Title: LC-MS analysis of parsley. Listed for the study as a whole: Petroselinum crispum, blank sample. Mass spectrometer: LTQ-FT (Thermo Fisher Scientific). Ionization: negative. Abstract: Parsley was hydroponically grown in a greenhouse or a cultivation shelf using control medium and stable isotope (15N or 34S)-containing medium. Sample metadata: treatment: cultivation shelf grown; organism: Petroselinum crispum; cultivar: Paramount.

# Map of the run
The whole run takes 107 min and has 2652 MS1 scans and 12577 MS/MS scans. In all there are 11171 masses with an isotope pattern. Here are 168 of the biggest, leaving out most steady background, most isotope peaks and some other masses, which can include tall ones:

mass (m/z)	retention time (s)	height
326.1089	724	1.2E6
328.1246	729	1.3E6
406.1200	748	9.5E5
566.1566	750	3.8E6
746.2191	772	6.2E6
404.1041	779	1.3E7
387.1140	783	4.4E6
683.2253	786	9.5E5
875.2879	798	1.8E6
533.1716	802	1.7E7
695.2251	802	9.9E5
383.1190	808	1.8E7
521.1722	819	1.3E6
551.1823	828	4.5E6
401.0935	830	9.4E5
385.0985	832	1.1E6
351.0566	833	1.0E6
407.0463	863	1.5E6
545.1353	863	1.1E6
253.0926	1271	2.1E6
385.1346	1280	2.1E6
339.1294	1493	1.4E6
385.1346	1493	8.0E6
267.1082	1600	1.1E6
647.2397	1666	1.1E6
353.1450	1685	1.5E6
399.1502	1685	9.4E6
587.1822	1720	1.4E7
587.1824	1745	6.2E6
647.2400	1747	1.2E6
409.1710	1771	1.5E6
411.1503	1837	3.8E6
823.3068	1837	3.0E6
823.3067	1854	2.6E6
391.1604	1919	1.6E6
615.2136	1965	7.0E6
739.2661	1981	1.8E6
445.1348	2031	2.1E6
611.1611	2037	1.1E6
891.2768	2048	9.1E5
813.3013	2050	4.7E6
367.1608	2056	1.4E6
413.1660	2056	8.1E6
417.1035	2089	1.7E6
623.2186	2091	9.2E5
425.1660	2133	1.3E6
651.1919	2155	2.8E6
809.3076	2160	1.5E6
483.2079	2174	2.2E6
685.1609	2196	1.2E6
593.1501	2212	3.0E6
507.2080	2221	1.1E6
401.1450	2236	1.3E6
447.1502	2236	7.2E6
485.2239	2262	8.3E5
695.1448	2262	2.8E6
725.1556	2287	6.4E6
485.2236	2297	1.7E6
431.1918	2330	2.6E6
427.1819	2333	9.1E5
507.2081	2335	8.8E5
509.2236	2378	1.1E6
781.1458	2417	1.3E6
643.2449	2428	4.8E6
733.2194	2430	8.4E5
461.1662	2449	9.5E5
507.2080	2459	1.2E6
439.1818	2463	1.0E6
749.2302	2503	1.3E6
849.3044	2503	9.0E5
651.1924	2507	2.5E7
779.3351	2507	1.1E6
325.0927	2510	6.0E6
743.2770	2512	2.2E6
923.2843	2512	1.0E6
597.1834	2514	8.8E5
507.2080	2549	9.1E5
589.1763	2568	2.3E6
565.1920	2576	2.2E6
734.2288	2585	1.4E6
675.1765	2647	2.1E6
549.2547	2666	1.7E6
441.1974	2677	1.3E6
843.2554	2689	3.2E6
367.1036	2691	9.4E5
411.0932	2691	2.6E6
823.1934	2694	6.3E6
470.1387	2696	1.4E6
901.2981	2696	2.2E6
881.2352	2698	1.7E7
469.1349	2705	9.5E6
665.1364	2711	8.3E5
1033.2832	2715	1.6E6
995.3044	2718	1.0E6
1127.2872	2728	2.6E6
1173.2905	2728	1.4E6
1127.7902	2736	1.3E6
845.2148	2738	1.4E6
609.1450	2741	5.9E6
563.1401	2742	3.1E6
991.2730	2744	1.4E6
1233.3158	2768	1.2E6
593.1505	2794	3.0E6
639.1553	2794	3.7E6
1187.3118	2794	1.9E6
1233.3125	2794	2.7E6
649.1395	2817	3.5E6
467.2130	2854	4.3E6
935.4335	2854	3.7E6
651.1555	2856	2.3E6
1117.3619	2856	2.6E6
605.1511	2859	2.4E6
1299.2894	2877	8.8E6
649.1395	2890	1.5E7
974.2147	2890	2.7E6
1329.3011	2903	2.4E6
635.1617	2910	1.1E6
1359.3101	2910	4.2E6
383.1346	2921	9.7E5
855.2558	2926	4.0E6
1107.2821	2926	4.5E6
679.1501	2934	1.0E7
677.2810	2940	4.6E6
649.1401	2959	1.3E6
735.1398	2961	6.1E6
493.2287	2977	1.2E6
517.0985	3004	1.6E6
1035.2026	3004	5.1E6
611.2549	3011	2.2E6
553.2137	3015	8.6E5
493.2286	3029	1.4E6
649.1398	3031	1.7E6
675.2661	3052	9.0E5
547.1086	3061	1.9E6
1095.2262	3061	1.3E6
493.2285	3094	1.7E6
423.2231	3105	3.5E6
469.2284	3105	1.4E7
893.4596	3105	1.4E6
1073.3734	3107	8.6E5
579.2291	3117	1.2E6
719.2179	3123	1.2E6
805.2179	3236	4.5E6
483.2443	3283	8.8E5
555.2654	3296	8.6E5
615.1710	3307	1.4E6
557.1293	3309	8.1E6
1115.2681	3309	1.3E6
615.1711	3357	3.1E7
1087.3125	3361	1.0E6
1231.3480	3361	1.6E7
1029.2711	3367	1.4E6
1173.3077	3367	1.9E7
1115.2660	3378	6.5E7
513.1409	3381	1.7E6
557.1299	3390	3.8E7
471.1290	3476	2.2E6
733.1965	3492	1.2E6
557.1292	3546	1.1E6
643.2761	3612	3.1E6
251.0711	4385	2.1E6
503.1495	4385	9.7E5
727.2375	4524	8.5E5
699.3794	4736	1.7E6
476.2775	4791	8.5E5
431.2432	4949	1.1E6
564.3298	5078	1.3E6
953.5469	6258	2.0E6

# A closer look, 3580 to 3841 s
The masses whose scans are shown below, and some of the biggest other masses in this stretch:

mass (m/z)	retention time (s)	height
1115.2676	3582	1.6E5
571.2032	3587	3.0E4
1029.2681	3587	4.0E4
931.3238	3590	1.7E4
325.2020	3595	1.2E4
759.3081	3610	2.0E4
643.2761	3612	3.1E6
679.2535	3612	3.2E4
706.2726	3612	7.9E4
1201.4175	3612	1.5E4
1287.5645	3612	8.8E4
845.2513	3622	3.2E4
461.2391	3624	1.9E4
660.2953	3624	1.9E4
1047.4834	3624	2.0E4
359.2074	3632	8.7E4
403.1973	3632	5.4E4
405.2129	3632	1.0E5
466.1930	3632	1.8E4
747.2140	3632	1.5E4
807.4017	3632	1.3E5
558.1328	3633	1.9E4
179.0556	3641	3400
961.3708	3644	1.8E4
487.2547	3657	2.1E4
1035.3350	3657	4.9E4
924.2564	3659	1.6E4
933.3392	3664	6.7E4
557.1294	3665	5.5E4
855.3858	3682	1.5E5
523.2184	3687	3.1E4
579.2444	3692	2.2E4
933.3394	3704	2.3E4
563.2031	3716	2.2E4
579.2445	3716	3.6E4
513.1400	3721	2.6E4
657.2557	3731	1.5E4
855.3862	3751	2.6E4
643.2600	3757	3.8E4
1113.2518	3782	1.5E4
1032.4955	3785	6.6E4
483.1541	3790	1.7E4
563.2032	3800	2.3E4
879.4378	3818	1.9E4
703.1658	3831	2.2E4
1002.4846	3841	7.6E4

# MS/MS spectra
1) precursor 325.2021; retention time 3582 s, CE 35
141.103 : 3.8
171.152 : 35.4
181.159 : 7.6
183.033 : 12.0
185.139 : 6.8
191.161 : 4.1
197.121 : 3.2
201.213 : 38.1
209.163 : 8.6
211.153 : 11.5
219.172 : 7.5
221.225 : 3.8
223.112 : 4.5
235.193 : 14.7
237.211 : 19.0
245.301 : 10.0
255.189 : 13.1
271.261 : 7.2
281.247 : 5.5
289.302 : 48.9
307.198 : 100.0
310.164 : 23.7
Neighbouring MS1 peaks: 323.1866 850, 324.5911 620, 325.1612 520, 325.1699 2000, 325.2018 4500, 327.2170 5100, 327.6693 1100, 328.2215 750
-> Best ion formula, uncertain: C18H29O5-. Some main peaks are unassigned, so the spectrum may be mixed.

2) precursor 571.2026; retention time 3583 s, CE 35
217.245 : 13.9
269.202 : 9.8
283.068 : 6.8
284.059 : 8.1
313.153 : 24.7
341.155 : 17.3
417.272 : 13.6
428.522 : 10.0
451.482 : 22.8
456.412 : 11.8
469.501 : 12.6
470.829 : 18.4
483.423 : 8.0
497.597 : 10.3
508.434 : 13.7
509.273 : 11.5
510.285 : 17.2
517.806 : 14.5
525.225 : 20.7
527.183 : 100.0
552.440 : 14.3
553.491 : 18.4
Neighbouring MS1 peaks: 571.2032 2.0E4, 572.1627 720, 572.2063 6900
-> Best ion formula, uncertain: C26H35O14-. Some main peaks are unassigned, so the spectrum may be mixed.

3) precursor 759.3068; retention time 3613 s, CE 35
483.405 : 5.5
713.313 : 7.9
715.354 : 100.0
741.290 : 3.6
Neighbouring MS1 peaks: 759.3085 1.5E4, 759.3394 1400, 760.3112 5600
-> Best ion formula, uncertain: C35H51O18-. Some main peaks are unassigned, so the spectrum may be mixed.

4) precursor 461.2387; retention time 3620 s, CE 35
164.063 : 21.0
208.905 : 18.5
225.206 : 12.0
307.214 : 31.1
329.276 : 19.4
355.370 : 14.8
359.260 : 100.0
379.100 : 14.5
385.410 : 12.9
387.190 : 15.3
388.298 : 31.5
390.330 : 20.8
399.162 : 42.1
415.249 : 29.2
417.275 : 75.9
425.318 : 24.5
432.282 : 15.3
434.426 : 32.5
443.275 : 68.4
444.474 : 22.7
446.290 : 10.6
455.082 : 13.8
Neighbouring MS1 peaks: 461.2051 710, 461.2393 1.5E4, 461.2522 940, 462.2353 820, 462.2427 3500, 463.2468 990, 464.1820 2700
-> Best ion formula, uncertain: C22H37O10-. Some main peaks are unassigned, so the spectrum may be mixed.

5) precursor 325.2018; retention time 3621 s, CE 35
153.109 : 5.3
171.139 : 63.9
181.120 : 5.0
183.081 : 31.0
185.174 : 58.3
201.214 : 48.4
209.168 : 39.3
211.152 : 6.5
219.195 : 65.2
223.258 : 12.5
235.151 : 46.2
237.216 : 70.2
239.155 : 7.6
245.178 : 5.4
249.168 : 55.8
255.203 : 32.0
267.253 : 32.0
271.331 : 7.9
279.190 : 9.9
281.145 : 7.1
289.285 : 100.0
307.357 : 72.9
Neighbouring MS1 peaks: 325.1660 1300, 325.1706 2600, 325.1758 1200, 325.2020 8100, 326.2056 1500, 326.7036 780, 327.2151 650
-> Best ion formula, uncertain: C18H29O5-. Some main peaks are unassigned, so the spectrum may be mixed.

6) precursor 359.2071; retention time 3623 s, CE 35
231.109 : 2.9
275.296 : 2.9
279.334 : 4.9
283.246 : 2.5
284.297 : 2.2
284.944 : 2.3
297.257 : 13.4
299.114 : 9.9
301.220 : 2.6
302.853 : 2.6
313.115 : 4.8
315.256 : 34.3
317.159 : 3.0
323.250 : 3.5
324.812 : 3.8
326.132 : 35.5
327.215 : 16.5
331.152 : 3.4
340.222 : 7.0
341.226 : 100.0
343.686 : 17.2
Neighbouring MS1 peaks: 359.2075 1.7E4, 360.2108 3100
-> Best ion formula, uncertain: C18H31O7-. Some main peaks are unassigned, so the spectrum may be mixed.

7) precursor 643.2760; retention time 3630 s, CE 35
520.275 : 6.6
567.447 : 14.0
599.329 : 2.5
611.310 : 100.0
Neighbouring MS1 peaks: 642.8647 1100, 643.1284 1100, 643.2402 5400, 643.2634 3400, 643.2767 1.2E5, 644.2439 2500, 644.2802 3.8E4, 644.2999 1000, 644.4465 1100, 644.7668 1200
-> Best ion formula, uncertain: C35H39N4O8-. This scan alone may not settle the call. Some main peaks are unassigned, so the spectrum may be mixed.

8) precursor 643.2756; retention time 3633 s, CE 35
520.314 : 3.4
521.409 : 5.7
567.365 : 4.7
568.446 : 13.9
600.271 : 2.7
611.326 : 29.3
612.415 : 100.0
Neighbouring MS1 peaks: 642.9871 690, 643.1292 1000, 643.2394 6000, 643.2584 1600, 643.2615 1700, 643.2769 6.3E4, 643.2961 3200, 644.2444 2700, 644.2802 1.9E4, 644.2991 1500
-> Best ion formula, uncertain: C35H39N4O8-. This scan alone may not settle the call. Some main peaks are unassigned, so the spectrum may be mixed.

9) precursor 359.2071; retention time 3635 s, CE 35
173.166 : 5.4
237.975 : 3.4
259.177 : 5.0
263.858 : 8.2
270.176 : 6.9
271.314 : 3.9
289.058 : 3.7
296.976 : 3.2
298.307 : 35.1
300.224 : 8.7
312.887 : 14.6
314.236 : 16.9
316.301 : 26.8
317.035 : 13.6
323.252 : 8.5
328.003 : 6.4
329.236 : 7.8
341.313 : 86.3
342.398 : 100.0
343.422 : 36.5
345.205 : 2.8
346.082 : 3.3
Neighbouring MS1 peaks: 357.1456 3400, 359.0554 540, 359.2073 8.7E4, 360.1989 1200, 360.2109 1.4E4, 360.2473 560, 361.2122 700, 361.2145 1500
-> Best ion formula, uncertain: C18H31O7-. Some main peaks are unassigned, so the spectrum may be mixed.

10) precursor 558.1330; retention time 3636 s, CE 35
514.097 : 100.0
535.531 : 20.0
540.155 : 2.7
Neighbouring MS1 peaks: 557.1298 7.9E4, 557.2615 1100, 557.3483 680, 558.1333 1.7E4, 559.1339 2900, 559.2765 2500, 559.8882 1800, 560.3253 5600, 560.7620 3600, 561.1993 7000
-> Tentative formulas, best first: C18H29N3O15P- 0.49.

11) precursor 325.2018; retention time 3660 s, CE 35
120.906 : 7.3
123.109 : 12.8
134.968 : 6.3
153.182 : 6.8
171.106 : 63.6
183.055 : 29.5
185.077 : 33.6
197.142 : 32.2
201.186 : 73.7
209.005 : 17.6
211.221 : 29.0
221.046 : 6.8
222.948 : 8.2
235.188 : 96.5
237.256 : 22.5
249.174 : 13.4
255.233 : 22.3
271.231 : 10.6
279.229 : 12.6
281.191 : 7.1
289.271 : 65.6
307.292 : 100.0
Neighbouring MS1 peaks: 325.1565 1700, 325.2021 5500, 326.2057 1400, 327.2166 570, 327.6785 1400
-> Best ion formula, uncertain: C18H29O5-. Some main peaks are unassigned, so the spectrum may be mixed.

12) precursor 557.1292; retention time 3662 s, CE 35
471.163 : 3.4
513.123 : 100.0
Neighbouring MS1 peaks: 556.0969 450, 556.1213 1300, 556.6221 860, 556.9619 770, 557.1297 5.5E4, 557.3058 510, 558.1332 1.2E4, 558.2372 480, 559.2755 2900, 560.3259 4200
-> Ion C22H22FN10O3S2-; neutral C22H23FN10O3S2, RDBE 16; structure open.
Fragment ions:
- 513.123 C20H21N10O3S2- (C2HF lost)

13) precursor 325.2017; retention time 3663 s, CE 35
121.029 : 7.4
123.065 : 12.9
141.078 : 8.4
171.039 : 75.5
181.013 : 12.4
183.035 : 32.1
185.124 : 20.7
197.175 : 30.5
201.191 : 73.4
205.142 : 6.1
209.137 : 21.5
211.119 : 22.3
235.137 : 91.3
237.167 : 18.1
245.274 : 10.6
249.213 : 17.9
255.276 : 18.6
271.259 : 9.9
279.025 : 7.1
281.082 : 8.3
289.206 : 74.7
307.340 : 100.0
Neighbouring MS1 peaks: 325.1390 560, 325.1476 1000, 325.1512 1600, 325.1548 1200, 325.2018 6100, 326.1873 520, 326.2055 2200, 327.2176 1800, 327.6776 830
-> Best ion formula, uncertain: C18H29O5-. Some main peaks are unassigned, so the spectrum may be mixed.

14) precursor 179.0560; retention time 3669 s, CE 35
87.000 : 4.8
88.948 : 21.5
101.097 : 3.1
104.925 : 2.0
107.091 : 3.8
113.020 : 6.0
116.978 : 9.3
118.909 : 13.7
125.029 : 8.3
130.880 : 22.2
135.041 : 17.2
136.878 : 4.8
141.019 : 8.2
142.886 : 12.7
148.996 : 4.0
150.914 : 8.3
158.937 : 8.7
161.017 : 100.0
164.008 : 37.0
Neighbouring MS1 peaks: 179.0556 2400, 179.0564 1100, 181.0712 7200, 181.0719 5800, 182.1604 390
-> Best ion formula, uncertain: C6H11O6-. Some main peaks are unassigned, so the spectrum may be mixed.

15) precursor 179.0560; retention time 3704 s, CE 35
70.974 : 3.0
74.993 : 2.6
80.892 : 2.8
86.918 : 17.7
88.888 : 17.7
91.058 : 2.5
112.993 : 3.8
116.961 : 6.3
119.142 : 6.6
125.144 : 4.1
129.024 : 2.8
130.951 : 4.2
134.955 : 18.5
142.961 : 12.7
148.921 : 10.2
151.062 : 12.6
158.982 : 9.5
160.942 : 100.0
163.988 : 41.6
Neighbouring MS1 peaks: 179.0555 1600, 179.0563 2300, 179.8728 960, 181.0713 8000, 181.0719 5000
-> Best ion formula, uncertain: C6H11O6-. Some main peaks are unassigned, so the spectrum may be mixed.

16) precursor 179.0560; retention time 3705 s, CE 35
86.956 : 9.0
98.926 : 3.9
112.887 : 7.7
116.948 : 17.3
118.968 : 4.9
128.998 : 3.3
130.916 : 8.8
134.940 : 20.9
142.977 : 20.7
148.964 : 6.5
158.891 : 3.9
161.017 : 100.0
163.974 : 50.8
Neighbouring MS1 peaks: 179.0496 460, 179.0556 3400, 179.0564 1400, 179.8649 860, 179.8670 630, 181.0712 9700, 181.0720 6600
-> Best ion formula, uncertain: C6H11O6-. Some main peaks are unassigned, so the spectrum may be mixed.

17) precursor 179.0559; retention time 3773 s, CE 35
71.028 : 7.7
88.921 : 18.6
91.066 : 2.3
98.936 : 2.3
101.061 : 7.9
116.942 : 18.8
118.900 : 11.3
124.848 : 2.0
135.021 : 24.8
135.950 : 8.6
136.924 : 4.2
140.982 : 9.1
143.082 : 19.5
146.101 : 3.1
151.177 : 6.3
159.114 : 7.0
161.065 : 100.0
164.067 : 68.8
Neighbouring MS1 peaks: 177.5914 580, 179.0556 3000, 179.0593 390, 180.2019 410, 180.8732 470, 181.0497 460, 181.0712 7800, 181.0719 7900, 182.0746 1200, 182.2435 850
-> Best ion formula, uncertain: C6H11O6-. Some main peaks are unassigned, so the spectrum may be mixed.

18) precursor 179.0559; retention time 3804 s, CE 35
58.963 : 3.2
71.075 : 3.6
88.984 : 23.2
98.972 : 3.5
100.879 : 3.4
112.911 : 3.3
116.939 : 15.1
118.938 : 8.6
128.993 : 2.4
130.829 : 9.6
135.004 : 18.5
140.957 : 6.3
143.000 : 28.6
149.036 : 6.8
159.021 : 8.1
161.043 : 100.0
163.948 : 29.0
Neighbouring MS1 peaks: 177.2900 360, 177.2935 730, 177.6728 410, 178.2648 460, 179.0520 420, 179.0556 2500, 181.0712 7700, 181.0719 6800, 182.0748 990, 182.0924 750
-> C6H11O6-; most likely C6H12O6 as [M-H]-. No structure assigned. Some main peaks are unassigned, so the spectrum may be mixed.

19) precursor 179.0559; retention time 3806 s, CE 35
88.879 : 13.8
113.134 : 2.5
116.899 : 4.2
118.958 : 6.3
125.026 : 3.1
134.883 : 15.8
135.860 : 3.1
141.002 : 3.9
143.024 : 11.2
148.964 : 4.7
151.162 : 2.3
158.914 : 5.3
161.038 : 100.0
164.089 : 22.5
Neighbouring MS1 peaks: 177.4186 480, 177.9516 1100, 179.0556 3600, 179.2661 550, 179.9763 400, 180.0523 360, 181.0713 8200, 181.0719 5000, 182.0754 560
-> Best ion formula, uncertain: C6H11O6-. This scan alone may not settle the call. Some main peaks are unassigned, so the spectrum may be mixed.

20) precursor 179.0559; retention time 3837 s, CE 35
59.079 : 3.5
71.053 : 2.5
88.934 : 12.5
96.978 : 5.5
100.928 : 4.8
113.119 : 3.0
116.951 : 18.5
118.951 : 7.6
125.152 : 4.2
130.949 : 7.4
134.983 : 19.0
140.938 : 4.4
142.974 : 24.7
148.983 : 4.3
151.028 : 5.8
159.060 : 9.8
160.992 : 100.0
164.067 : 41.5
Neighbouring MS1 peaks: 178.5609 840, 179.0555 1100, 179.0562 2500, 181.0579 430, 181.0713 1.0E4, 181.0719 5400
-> Best ion formula, uncertain: C6H11O6-. Some main peaks are unassigned, so the spectrum may be mixed.

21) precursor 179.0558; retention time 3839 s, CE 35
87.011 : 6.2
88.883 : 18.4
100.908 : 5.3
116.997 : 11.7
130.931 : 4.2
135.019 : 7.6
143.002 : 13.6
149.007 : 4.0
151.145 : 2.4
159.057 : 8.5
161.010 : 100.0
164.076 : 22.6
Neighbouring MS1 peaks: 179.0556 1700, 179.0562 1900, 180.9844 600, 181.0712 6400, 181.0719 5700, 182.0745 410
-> Best ion formula, uncertain: C6H11O6-. This scan alone may not settle the call. Some main peaks are unassigned, so the spectrum may be mixed.

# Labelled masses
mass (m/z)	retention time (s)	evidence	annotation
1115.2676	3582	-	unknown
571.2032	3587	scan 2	tentatively C26H35O14- (the spectrum may be mixed)
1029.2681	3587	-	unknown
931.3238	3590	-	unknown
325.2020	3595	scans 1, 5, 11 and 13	tentatively C18H29O5- (the spectrum may be mixed)
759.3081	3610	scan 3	tentatively C35H51O18- (the spectrum may be mixed)
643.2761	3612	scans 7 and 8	tentatively C35H39N4O8- (the spectrum may be mixed), which with 679.2535, 706.2726 and 1287.5645 fits [M-H]- of C35H40N4O8
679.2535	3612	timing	probably [M+Cl]- of the molecule that gives 643.2761 (tentatively C35H40N4O8)
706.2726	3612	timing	probably [M+NO3]- of the molecule that gives 643.2761 (tentatively C35H40N4O8)
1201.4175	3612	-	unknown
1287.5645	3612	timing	probably [2M-H]- of the molecule that gives 643.2761 (tentatively C35H40N4O8)
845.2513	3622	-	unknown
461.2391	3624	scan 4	tentatively C22H37O10- (the spectrum may be mixed)
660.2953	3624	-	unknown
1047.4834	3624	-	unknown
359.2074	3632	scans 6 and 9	tentatively C18H31O7- (the spectrum may be mixed)
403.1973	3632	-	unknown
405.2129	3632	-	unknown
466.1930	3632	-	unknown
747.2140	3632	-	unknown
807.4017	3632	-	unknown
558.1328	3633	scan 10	unknown
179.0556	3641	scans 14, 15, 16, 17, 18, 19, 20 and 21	probably C6H12O6 [M-H]- (the spectrum may be mixed)
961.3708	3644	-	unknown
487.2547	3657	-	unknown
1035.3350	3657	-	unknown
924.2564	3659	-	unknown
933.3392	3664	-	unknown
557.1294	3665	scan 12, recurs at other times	C22H22FN10O3S2- (perhaps background, or a peak's tail)
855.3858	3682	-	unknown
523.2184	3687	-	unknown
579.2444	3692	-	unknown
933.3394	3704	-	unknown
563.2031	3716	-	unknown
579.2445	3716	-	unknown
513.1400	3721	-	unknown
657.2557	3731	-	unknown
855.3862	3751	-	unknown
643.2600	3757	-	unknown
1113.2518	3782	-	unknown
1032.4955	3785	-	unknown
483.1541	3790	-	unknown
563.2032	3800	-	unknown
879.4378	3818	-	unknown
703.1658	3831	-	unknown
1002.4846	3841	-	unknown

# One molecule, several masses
- At 3612 s, 4 masses probably come from one molecule, C35H40N4O8: 643.2761 [M-H]-, 679.2535 [M+Cl]-, 706.2726 [M+NO3]- and 1287.5645 [2M-H]-.